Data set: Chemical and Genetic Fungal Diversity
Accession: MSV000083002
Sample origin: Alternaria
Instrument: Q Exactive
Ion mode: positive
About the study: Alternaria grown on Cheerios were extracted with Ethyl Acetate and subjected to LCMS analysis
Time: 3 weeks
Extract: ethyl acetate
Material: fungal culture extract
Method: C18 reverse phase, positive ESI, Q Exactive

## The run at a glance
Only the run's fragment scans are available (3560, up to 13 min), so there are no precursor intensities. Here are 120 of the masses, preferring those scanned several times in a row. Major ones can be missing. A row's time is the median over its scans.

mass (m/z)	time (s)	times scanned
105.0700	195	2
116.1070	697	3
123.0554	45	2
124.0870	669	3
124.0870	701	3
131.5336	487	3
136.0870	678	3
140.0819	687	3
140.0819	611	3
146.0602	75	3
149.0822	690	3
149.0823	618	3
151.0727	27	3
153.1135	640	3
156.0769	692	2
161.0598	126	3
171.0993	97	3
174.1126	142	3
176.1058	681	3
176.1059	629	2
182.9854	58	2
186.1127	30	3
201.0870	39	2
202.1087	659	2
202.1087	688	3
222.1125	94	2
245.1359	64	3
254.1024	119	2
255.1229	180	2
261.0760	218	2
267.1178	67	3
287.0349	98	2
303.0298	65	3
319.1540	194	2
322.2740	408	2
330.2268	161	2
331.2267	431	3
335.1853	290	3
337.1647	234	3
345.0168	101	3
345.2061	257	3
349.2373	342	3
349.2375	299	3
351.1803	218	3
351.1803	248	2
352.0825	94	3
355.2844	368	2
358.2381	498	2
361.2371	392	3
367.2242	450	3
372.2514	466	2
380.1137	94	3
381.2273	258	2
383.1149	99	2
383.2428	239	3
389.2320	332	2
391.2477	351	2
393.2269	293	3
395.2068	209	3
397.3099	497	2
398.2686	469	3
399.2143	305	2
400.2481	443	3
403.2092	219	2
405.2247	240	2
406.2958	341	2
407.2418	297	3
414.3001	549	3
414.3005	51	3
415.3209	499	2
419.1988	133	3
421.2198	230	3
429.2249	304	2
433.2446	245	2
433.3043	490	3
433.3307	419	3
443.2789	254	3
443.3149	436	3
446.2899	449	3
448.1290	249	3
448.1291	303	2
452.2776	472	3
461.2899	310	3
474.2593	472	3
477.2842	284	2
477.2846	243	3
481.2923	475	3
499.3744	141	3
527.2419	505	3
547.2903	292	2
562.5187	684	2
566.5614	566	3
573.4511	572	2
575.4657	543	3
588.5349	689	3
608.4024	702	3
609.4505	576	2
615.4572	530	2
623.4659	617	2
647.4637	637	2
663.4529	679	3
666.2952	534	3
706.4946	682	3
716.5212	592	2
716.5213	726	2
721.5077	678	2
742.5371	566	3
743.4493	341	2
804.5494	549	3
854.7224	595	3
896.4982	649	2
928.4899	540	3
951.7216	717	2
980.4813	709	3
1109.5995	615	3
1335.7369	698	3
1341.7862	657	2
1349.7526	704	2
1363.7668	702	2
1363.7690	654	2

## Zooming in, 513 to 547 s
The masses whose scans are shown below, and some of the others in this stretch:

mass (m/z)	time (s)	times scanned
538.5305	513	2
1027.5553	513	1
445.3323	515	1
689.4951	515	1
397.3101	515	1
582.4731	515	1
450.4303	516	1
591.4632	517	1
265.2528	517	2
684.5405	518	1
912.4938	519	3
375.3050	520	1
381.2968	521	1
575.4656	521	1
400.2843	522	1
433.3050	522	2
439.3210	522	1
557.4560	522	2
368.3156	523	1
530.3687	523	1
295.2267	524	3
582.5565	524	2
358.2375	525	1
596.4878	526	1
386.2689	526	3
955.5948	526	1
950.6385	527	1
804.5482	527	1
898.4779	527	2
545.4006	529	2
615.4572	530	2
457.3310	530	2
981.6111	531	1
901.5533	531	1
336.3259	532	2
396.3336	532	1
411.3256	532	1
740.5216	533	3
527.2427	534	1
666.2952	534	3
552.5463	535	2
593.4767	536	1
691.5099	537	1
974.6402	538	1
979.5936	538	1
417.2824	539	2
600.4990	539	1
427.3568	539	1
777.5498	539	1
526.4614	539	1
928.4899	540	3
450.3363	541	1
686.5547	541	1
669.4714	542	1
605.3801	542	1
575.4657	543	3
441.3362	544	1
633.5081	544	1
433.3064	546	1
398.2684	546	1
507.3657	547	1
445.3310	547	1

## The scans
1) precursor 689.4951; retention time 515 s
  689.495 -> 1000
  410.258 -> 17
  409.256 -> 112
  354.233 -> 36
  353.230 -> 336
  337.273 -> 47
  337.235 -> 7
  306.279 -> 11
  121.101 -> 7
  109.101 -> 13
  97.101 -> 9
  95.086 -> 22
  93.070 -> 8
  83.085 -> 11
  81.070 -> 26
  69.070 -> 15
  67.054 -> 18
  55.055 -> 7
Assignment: Tentative composition C39H70NaO8+. Another ion of the same compound would help confirm this.

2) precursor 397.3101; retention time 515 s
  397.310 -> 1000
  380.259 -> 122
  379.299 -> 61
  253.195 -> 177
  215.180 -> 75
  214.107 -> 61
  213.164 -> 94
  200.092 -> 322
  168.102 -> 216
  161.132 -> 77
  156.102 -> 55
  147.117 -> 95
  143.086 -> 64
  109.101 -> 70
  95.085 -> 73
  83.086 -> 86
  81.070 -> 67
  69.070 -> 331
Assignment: Mass differences fit H2O to 379.299. Low-mass fragments fit 161.132 C12H17+, 147.117 C11H15+, 95.085 C7H11+, 83.086 C6H11+, 69.070 C5H9+. Formula: undetermined. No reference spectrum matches.

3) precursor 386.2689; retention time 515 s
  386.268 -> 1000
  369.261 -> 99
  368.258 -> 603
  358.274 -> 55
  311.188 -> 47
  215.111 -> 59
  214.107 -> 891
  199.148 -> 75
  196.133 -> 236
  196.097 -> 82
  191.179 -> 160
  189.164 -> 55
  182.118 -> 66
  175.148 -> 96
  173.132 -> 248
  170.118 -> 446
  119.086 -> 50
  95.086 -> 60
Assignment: Mass differences fit H2O to 368.258. Fragment formulas: 368.258 C24H34NO2+, 196.133 C11H18NO2+, 191.179 C14H23+, 175.148 C13H19+, 173.132 C13H17+, 170.118 C9H16NO2+. Likely formula C24H35NO3 ([M+H]+, ion C24H36NO3+).

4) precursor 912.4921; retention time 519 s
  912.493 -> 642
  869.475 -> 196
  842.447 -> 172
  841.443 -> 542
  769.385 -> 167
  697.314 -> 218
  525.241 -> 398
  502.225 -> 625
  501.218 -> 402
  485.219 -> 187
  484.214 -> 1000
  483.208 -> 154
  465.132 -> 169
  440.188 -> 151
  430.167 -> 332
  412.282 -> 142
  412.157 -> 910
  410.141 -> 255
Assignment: Formula: undetermined. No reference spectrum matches.

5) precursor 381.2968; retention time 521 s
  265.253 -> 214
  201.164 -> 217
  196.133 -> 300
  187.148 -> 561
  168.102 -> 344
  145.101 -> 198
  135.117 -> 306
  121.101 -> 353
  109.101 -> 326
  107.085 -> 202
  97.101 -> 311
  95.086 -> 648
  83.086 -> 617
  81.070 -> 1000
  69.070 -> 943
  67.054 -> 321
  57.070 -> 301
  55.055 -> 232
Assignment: Low-mass fragments fit 168.102 C9H14NO2+, 95.086 C7H11+, 83.086 C6H11+, 81.070 C6H9+, 69.070 C5H9+. Formula: undetermined. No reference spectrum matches. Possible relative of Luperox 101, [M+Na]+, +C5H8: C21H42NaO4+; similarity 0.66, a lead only.

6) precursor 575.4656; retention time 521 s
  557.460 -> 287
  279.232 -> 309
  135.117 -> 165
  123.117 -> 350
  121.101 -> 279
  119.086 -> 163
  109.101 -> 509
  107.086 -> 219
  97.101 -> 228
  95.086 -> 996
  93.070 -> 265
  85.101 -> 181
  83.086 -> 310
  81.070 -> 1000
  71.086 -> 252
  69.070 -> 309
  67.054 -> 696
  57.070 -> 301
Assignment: Tentative composition C36H63O5+.

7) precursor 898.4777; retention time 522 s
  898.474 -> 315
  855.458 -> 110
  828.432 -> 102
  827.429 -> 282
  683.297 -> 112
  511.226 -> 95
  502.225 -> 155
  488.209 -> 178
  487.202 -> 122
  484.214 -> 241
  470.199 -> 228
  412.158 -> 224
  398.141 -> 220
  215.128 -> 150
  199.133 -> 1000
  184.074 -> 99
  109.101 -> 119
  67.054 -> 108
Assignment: Low-mass fragments fit 109.101 C8H13+, 67.054 C5H7+. Formula: undetermined. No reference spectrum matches.

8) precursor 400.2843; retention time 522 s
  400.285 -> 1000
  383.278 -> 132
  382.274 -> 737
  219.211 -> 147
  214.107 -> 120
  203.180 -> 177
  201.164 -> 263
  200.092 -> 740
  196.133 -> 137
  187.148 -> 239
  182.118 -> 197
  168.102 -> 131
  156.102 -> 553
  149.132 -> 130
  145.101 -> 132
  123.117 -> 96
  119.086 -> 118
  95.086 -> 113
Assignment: Mass differences fit H2O to 382.274. Fragment formulas: 382.274 C25H36NO2+, 201.164 C15H21+, 187.148 C14H19+, 156.102 C8H14NO2+. Likely formula C25H37NO3 ([M+H]+, ion C25H38NO3+).
Candidates for C25H37NO3 [M+H]+, with the chance of each: CC=C(C)C1C(C)=CC2CCCC(C)C2C1C(=O)C1=C(O)C(C(C)C)N(C)C1=O, p=42% | CC=C(C)C1C(C)=CC2CCCC(C)C2C1C(O)=C1C(=O)NC(C(C)CC)C1=O (in silico), p=4% | other, p=54%

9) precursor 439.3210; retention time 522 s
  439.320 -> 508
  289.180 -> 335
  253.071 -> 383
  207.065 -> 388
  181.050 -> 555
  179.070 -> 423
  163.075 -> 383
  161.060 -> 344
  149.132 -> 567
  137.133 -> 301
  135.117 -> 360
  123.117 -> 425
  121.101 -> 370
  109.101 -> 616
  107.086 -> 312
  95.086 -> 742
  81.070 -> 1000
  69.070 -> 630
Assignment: Fragments: 95.086 C7H11+, 81.070 C6H9+. Tentative composition C29H43O3+.
Candidates for C29H42O3 [M+H]+, with the chance of each: CC(C)=CCCC(C)=CCCC(C)=CCCC1(C)CC(=O)c2c(C)c(O)c(C)c(C)c2O1, p=14% | CC(=O)Oc1cc(C)c2c(c1)CCC(C)(CCC=C(C)CCC=C(C)CCC=C(C)C)O2, p=7% | CC(C)=CCCC(C)=CCCC(C)=CCCC1(C)CCc2cc(OC=O)c(C)c(C)c2O1, p=3% | other, p=76%

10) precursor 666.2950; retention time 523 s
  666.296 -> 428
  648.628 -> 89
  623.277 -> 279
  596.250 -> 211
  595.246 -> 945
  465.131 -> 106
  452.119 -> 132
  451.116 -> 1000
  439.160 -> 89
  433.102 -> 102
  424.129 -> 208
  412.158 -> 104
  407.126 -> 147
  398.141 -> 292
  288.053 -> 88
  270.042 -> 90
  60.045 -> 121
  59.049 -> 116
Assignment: Low-mass fragments fit 60.045 C2H6NO+, 59.049 C3H7O+. Formula: undetermined. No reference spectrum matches.

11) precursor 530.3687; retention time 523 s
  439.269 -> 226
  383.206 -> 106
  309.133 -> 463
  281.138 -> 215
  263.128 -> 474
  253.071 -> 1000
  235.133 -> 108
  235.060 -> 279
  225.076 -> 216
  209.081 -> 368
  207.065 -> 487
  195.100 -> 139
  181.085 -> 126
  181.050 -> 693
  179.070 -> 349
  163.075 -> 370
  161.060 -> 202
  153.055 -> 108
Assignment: Assigned ions: 253.071 C12H13O6+, 181.050 C9H9O4+. Likely formula C28H48O8 ([M+NH4]+, ion C28H52NO8+).

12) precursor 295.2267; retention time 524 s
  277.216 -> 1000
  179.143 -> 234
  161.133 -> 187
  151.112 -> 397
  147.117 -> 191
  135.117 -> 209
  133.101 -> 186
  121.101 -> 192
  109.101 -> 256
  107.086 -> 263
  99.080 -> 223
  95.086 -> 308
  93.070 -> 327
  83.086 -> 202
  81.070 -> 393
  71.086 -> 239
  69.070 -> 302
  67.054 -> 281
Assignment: Mass differences fit H2O to 277.216. Peaks explained: 277.216 C18H29O2+, 151.112 C10H15O+, 81.070 C6H9+. A weak lead: FA 18:3;O, C18H30O3, [M+H]+.

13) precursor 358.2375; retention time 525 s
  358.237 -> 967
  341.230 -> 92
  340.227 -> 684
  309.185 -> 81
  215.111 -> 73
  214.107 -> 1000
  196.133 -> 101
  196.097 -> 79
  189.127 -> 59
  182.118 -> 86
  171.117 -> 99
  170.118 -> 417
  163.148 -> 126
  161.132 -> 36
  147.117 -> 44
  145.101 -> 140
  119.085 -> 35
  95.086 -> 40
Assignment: Mass differences fit H2O to 340.227. Low-mass fragments fit 171.117 C13H15+, 170.118 C9H16NO2+, 163.148 C12H19+, 145.101 C11H13+. Formula: undetermined. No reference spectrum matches.

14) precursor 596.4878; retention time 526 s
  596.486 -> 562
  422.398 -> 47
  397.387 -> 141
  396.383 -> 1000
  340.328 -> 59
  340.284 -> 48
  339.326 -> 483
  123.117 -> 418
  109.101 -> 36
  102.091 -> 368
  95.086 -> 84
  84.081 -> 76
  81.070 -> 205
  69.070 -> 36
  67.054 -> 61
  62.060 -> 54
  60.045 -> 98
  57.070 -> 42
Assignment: Assigned ions: 396.383 C25H50NO2+, 339.326 C22H43O2+, 123.117 C9H15+. Likely formula C35H65NO6 ([M+H]+, ion C35H66NO6+). Class: Fatty Acyls.
Candidates for C35H65NO6 [M+H]+, with the chance of each: CCCCCCCCCCCCCCCCCCCC(=O)OCCN1C(C)(C)CC(OC(=O)CCC(=O)O)CC1(C)C (in silico), p=15% | other, p=85%

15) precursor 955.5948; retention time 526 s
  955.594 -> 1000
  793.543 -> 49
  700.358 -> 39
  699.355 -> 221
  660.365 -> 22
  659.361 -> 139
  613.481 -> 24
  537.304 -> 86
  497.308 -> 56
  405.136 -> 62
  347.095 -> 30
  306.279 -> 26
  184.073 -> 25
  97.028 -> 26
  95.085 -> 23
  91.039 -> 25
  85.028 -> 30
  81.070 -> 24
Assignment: Mass differences fit C6H10O5 to 793.543. Low-mass fragments fit 97.028 C5H5O2+, 95.085 C7H11+, 91.039 C3H7O3+, 85.028 C4H5O2+, 81.070 C6H9+. Formula: undetermined. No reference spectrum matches.

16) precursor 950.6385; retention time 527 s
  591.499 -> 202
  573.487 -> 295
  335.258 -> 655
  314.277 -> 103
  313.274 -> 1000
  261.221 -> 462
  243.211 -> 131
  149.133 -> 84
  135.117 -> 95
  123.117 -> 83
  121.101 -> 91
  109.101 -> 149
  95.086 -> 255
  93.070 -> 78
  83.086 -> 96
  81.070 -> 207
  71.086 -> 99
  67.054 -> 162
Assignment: Low-mass fragments fit 109.101 C8H13+, 95.086 C7H11+, 81.070 C6H9+, 71.086 C5H11+, 67.054 C5H7+. Formula: undetermined. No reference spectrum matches.

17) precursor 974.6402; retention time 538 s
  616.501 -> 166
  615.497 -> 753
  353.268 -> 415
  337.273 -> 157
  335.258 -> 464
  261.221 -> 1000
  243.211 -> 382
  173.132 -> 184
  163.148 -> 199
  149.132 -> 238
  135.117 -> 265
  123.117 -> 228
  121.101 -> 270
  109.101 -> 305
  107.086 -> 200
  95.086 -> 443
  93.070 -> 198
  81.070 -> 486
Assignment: Low-mass fragments fit 149.132 C11H17+, 135.117 C10H15+, 109.101 C8H13+, 95.086 C7H11+, 81.070 C6H9+. Formula: undetermined. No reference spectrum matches.

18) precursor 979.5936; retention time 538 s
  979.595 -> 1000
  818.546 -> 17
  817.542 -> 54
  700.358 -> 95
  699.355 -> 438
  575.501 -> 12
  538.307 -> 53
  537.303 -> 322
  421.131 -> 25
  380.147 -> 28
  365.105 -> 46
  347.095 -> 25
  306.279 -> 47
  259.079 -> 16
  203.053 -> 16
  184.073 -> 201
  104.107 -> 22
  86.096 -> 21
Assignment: Mass differences fit C6H10O5 to 817.542. Low-mass fragments fit 104.107 C5H14NO+. Formula: undetermined. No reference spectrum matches.

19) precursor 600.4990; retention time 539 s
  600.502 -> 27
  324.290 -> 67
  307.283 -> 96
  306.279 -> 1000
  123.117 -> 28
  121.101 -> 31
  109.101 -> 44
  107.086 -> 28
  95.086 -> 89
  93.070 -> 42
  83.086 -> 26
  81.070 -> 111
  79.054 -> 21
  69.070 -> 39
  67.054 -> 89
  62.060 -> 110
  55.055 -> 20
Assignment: The ion is C38H66NO4+. A better scan would help confirm this.

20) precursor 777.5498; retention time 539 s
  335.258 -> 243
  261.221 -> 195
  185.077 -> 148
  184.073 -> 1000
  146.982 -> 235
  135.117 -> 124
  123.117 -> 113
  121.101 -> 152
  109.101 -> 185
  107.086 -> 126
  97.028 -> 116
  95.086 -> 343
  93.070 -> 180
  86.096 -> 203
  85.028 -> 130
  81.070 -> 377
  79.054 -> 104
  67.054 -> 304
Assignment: Low-mass fragments fit 109.101 C8H13+, 95.086 C7H11+, 86.096 C5H12N+, 81.070 C6H9+, 67.054 C5H7+. Formula: undetermined. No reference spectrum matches.

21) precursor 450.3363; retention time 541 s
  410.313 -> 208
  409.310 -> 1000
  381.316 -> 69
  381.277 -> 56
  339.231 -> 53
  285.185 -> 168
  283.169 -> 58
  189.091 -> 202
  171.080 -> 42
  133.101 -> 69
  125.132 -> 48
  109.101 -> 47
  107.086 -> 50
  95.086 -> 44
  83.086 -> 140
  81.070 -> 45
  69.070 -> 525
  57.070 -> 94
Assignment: Candidate ion formulas, none certain: C30H44NO2+ 0.79. Under C30H44NO2+: fragment formulas: 409.310 C28H41O2+, 285.185 C19H25O2+, 189.091 C12H13O2+, 69.070 C5H9+. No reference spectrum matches.

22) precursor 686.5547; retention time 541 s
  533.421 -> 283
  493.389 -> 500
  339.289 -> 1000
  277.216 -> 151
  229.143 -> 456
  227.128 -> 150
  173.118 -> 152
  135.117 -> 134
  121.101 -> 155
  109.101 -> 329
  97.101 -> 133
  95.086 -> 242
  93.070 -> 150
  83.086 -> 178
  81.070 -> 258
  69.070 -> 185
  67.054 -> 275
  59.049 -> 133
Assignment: Assigned ions: 339.289 C21H39O3+, 229.143 C12H21O4+, 109.101 C8H13+. Tentative composition C39H76NO8+.

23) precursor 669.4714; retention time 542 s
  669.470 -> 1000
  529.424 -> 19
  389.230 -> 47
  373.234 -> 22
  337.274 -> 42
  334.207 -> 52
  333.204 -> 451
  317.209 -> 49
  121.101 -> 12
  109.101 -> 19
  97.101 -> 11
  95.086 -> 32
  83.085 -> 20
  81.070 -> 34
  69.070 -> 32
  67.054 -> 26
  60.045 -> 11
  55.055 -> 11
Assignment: Tentative composition C39H66NaO7+.

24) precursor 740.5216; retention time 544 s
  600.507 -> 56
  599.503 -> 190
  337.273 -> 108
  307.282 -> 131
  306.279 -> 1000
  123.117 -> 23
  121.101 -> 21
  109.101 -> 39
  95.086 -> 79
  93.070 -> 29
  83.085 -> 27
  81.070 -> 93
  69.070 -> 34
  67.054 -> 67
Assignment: Mass differences fit C2H8NO4P to 599.503. Likely formula C41H74NO8P ([M+H]+, ion C41H75NO8P+). Class: Glycerophospholipids.

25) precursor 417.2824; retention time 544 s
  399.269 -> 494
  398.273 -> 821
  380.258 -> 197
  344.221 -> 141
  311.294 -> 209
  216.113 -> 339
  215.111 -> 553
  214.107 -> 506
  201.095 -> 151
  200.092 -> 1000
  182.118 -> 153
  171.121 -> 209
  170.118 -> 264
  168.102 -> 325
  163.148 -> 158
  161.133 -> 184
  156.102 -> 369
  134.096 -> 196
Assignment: Likely formula C25H37NO4 ([M+H]+, ion C25H38NO4+). The selected precursor is its M+1 isotope peak.

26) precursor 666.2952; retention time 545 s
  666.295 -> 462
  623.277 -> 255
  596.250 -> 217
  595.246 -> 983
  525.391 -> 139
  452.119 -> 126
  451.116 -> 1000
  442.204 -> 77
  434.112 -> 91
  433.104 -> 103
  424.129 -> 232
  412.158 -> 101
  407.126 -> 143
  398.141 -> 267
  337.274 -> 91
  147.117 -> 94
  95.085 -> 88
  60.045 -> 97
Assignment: Low-mass fragments fit 147.117 C11H15+, 95.085 C7H11+, 60.045 C2H6NO+. Formula: undetermined. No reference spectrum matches.

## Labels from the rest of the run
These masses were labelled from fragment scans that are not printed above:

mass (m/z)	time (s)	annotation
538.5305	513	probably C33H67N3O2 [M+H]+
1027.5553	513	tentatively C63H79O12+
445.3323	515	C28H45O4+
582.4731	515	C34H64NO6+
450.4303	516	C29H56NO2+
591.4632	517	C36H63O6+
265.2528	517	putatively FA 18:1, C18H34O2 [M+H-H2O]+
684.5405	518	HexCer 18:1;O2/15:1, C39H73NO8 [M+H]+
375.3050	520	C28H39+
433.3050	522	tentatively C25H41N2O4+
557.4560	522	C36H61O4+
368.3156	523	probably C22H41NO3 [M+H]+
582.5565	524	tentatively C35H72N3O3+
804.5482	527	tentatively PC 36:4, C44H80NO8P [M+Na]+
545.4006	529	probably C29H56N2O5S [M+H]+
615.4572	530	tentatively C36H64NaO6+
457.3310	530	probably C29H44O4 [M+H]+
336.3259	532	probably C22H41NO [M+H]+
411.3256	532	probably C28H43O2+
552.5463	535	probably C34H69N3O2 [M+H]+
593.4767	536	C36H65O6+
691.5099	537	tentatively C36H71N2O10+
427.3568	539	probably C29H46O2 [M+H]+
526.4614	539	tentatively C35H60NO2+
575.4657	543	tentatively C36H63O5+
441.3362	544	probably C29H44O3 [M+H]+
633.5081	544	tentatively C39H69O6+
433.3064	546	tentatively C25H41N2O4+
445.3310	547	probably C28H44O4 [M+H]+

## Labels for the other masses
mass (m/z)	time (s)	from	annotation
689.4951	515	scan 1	tentatively C39H70NaO8+
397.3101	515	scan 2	unlabelled
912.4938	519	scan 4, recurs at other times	unlabelled (perhaps background, or a peak's tail)
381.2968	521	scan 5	unlabelled
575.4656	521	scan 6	tentatively C36H63O5+
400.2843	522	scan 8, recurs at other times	probably C25H37NO3 [M+H]+ (perhaps background, or a peak's tail)
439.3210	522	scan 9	tentatively C29H43O3+
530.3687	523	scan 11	probably C28H48O8 [M+NH4]+
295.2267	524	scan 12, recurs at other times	tentatively FA 18:3;O, C18H30O3 [M+H]+ (perhaps background, or a peak's tail)
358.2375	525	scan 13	unlabelled
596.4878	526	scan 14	probably C35H65NO6 [M+H]+
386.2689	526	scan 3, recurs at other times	probably C24H35NO3 [M+H]+ (perhaps background, or a peak's tail)
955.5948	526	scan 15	unlabelled
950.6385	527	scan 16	unlabelled
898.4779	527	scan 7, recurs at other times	unlabelled (perhaps background, or a peak's tail)
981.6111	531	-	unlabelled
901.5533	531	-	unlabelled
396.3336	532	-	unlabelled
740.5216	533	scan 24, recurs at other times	probably C41H74NO8P [M+H]+ (perhaps background, or a peak's tail)
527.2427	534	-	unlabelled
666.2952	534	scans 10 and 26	unlabelled
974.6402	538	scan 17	unlabelled
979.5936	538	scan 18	unlabelled
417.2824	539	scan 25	perhaps an isotope peak of C25H38NO4+
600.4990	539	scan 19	probably C38H66NO4+
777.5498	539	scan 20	unlabelled
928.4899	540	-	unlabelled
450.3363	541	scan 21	unlabelled
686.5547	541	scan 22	tentatively C39H76NO8+
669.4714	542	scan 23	tentatively C39H66NaO7+
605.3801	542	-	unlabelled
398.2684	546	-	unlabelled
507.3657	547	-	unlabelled